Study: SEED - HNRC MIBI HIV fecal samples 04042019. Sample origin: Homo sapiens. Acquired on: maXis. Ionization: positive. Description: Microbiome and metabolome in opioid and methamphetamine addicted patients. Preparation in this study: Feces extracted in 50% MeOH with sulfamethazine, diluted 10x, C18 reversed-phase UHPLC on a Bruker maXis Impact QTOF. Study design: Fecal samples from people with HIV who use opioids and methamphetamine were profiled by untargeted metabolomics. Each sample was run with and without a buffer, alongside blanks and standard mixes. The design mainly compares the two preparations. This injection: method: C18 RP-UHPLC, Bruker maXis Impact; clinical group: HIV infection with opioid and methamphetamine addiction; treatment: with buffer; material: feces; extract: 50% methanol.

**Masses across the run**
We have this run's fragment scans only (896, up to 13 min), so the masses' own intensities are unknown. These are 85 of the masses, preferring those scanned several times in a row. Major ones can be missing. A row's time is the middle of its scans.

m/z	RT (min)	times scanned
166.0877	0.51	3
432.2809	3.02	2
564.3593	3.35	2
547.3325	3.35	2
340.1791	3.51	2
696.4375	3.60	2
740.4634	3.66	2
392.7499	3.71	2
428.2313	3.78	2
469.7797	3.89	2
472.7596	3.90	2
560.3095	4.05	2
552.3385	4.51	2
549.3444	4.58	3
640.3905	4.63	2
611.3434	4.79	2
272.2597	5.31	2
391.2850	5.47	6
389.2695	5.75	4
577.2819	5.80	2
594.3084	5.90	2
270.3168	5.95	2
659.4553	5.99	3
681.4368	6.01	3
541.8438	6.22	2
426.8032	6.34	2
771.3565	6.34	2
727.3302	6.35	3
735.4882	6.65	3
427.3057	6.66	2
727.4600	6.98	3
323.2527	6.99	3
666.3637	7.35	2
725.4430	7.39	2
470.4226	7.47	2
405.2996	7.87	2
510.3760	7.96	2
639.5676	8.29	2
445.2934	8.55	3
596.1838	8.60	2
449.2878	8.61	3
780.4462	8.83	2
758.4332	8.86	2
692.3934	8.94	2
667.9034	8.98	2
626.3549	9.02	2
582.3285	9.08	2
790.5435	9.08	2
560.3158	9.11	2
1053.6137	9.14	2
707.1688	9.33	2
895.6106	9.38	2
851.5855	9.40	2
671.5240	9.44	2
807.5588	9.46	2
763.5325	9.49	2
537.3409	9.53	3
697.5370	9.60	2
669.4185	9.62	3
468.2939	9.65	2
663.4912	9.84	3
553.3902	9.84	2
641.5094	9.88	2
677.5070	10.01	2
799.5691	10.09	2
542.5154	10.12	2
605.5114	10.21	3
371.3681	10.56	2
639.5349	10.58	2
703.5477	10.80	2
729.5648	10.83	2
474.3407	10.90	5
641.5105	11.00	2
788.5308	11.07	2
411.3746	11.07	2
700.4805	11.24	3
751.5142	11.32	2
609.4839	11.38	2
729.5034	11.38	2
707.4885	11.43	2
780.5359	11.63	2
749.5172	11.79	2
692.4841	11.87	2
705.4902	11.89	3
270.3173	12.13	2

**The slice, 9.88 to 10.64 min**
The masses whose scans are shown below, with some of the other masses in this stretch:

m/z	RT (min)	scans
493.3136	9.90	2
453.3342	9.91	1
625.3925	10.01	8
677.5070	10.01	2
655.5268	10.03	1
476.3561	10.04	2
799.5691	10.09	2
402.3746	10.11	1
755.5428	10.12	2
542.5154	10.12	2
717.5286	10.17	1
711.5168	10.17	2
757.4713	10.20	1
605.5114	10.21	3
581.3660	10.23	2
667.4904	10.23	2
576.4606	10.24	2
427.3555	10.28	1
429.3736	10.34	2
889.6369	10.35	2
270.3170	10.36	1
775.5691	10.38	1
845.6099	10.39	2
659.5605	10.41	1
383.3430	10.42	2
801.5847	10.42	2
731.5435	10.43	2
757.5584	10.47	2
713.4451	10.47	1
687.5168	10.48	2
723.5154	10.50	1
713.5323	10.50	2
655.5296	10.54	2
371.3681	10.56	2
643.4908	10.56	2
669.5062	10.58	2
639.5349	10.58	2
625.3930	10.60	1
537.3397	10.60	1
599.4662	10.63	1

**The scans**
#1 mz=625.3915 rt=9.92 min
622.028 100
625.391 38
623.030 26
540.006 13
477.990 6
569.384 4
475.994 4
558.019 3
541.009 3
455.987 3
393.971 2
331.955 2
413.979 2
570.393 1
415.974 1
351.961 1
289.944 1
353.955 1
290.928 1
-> Ion formula C32H58NaO10+; adduct and structure open. This ion alone may not settle the call. Some main peaks are unassigned, so the spectrum may be mixed.

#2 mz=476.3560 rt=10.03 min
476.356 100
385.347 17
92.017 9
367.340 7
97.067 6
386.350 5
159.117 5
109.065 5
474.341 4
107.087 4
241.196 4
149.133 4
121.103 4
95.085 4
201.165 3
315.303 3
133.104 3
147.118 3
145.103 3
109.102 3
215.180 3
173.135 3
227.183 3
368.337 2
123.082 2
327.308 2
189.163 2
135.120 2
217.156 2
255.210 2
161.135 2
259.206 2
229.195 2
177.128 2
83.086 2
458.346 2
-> Mass differences fit H2O to 458.346. By mass alone: 173.135 C13H17+, 161.135 C12H17+, 149.133 C11H17+, 147.118 C11H15+, 145.103 C11H13+, 121.103 C9H13+, 109.102 C8H13+, 107.087 C8H11+, 97.067 C6H9O+, 83.086 C6H11+.

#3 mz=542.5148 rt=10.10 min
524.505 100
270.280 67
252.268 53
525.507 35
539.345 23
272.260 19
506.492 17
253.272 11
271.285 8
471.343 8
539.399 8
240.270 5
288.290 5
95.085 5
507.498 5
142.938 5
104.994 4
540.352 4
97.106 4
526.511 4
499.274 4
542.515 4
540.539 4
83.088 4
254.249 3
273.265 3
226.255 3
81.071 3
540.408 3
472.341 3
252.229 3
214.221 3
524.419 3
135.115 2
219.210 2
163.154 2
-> C33H68NO4+; most likely C33H67NO4 as [M+H]+. No structure assigned. A better scan would help confirm this. Estimated probability 0.91.
Assigned peaks: m/z 240.270 C16H34N+ | m/z 270.280 C17H36NO+ | m/z 272.260 C16H34NO2+ | m/z 288.290 C17H38NO2+ | m/z 524.505 C33H66NO3+ loss of H2O | m/z 542.515 C33H68NO4+ precursor

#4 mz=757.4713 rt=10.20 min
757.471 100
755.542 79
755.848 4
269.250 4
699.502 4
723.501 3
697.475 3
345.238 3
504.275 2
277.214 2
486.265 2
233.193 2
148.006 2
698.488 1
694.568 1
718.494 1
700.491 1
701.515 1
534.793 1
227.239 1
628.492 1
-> Ion formula probably C38H70NaO13+. This ion alone may not settle the call.

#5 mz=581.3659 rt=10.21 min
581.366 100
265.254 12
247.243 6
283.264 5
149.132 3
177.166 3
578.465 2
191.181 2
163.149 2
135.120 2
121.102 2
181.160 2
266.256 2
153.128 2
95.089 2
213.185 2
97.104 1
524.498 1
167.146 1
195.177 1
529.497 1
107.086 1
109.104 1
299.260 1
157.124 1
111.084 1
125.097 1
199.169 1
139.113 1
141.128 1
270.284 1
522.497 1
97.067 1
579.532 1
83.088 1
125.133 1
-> Candidate ion formulas, none certain: C30H54NaO9+, score 0.09. By mass alone: 163.149 C12H19+, 125.133 C9H17+, 121.102 C9H13+, 107.086 C8H11+.

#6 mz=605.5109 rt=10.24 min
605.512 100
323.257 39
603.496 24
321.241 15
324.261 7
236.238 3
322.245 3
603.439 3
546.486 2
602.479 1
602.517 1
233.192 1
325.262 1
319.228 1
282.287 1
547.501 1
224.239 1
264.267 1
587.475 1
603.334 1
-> C36H70NaO5+; most likely C36H70O5 as [M+Na]+. No structure assigned. This ion alone may not settle the call. Estimated probability 0.78.
Assigned peaks: m/z 321.241 C18H34NaO3+ | m/z 323.257 C18H36NaO3+ | m/z 605.512 C36H70NaO5+ precursor

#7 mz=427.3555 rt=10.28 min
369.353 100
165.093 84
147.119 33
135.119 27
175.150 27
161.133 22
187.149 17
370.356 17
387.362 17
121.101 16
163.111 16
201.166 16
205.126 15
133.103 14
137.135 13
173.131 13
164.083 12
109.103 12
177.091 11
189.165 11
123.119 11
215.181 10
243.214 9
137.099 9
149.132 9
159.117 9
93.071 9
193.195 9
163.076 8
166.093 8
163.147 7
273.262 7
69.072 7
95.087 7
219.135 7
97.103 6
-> Ion formula probably C29H47O2+. The call may need more than this one scan. Estimated probability 0.50.
Assigned peaks: m/z 93.071 C7H9+ | m/z 95.087 C7H11+ | m/z 97.103 C7H13+ | m/z 109.103 C8H13+ | m/z 121.101 C9H13+ | m/z 123.119 C9H15+ | m/z 133.103 C10H13+ | m/z 135.119 C10H15+ | m/z 147.119 C11H15+ | m/z 159.117 C12H15+ | m/z 161.133 C12H17+ | m/z 163.076 C10H11O2+ | m/z 164.083 C10H12O2+• | m/z 165.093 C10H13O2+ | m/z 175.150 C13H19+ | m/z 187.149 C14H19+ | m/z 189.165 C14H21+ | m/z 201.166 C15H21+ | m/z 215.181 C16H23+ | m/z 243.214 C18H27+ | m/z 369.353 C27H45+ loss of C2H2O2

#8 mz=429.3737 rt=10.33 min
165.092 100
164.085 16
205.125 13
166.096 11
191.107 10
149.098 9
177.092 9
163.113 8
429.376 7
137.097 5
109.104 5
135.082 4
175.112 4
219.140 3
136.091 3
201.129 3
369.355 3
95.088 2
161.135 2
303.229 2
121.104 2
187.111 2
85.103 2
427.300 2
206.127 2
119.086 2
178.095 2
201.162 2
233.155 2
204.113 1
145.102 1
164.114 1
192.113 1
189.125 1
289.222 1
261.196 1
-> C29H49O2+; most likely C29H48O2 as [M+H]+. No structure assigned. Estimated probability 0.73. Likely class: Prenol lipids.
Assigned peaks: m/z 137.097 C9H13O+ | m/z 149.098 C10H13O+ | m/z 163.113 C11H15O+ | m/z 164.085 C10H12O2+• | m/z 165.092 C10H13O2+ | m/z 177.092 C11H13O2+ | m/z 191.107 C12H15O2+ | m/z 205.125 C13H17O2+ | m/z 429.376 C29H49O2+ precursor

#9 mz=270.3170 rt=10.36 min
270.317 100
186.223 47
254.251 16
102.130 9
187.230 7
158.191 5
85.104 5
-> Ion formula C18H40N+; adduct and structure open. Estimated probability 0.98. Likely class: Organonitrogen compounds. A better scan would help confirm this.
Assigned peaks: m/z 158.191 C10H24N+ | m/z 186.223 C12H28N+ loss of C6H12 | m/z 270.317 C18H40N+ precursor

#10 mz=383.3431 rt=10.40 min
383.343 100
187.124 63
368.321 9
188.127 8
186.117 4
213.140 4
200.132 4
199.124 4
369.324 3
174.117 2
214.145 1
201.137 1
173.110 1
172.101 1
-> Ion formula probably C26H43N2+. Estimated probability 0.82.
Assigned peaks: m/z 187.124 C12H15N2+ | m/z 199.124 C13H15N2+ | m/z 213.140 C14H17N2+ | m/z 368.321 C25H40N2+• | m/z 383.343 C26H43N2+ precursor

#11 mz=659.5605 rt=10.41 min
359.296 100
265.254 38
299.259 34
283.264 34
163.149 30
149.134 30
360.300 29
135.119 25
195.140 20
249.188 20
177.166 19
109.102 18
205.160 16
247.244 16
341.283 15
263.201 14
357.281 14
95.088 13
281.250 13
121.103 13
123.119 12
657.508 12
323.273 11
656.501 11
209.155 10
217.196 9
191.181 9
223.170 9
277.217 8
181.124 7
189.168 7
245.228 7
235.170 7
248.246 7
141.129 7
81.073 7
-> C42H75O5+; most likely C42H74O5 as [M+H]+. No structure assigned. Estimated probability 0.85.
Assigned peaks: m/z 109.102 C8H13+ | m/z 121.103 C9H13+ | m/z 123.119 C9H15+ | m/z 135.119 C10H15+ | m/z 141.129 C9H17O+ | m/z 149.134 C11H17+ | m/z 163.149 C12H19+ | m/z 177.166 C13H21+ | m/z 181.124 C11H17O2+ | m/z 191.181 C14H23+ | m/z 195.140 C12H19O2+ | m/z 205.160 C14H21O+ | m/z 209.155 C13H21O2+ | m/z 217.196 C16H25+ | m/z 223.170 C14H23O2+ | m/z 235.170 C15H23O2+ | m/z 245.228 C18H29+ | m/z 247.244 C18H31+ | m/z 249.188 C16H25O2+ | m/z 263.201 C17H27O2+ | m/z 265.254 C18H33O+ | m/z 277.217 C18H29O2+ | m/z 281.250 C18H33O2+ | m/z 283.264 C18H35O2+ | m/z 299.259 C18H35O3+ | m/z 357.281 C24H37O2+ | m/z 359.296 C24H39O2+

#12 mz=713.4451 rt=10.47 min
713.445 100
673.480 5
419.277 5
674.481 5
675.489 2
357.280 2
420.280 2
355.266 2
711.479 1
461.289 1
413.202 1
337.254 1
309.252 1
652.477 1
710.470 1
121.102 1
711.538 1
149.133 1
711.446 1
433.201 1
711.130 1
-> By mass alone: 149.133 C11H17+, 121.102 C9H13+.

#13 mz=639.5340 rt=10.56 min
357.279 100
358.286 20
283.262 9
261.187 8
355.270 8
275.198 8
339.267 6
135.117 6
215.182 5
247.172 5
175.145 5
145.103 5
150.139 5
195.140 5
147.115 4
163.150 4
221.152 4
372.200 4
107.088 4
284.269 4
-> Ion formula probably C42H71O4+. A better scan would help confirm this.

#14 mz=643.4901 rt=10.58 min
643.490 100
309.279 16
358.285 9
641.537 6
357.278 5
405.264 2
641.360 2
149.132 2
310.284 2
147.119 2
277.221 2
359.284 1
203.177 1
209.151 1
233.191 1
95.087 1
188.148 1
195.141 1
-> By mass alone: 147.119 C11H15+, 95.087 C7H11+.

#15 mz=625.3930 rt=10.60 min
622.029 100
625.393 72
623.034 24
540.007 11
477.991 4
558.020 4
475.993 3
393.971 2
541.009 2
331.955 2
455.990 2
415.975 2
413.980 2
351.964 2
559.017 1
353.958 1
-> Ion formula probably C32H58NaO10+. This ion alone may not settle the call. Some main peaks are unassigned, so the spectrum may be mixed.

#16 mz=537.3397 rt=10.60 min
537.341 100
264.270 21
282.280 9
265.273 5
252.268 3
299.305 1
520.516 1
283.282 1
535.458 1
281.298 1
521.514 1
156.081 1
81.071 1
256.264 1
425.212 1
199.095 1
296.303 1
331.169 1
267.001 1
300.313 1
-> Ion formula probably C28H50NaO8+. This ion alone may not settle the call.

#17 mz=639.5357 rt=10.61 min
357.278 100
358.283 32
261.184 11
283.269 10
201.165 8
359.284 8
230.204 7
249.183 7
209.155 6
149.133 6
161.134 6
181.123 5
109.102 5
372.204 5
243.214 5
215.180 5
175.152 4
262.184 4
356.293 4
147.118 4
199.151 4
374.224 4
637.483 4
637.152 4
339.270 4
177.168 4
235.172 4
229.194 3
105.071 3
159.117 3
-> By mass alone: 161.134 C12H17+, 109.102 C8H13+.

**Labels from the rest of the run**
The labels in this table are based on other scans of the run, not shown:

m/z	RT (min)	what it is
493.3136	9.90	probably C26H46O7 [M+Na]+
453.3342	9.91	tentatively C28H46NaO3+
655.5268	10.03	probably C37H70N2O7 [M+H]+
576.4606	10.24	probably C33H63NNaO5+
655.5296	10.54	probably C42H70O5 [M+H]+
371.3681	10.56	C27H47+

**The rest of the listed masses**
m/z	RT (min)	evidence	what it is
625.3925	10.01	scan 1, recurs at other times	probably C32H58NaO10+ (the spectrum may be mixed) (perhaps background, or a peak's tail)
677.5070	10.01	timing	probably [M+Na]+ of the molecule that gives 655.5268 (C37H70N2O7)
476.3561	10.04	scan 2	unknown
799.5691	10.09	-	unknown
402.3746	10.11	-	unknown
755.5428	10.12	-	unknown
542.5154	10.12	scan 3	probably C33H67NO4 [M+H]+
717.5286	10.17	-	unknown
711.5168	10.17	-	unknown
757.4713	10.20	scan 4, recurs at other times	tentatively C38H70NaO13+ (perhaps background, or a peak's tail)
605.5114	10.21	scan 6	probably C36H70O5 [M+Na]+
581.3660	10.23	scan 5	unknown
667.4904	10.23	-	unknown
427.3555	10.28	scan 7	tentatively C29H47O2+
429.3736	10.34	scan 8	probably C29H48O2 [M+H]+
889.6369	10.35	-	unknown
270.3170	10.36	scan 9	probably C18H40N+
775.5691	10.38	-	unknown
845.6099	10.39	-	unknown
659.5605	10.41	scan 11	probably C42H74O5 [M+H]+
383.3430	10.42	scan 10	tentatively C26H43N2+
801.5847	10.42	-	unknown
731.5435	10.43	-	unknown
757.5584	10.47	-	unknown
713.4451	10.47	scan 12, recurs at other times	unknown (perhaps background, or a peak's tail)
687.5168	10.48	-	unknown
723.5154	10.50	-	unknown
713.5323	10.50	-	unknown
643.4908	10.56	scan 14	unknown
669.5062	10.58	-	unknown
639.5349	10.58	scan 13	tentatively C42H71O4+
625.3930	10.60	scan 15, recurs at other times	tentatively C32H58NaO10+ (the spectrum may be mixed) (perhaps background, or a peak's tail)
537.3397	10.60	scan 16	tentatively C28H50NaO8+
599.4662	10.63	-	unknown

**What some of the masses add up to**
- At 10.03 min, 2 masses probably come from one molecule, C37H70N2O7: 655.5268 [M+H]+ and 677.5070 [M+Na]+.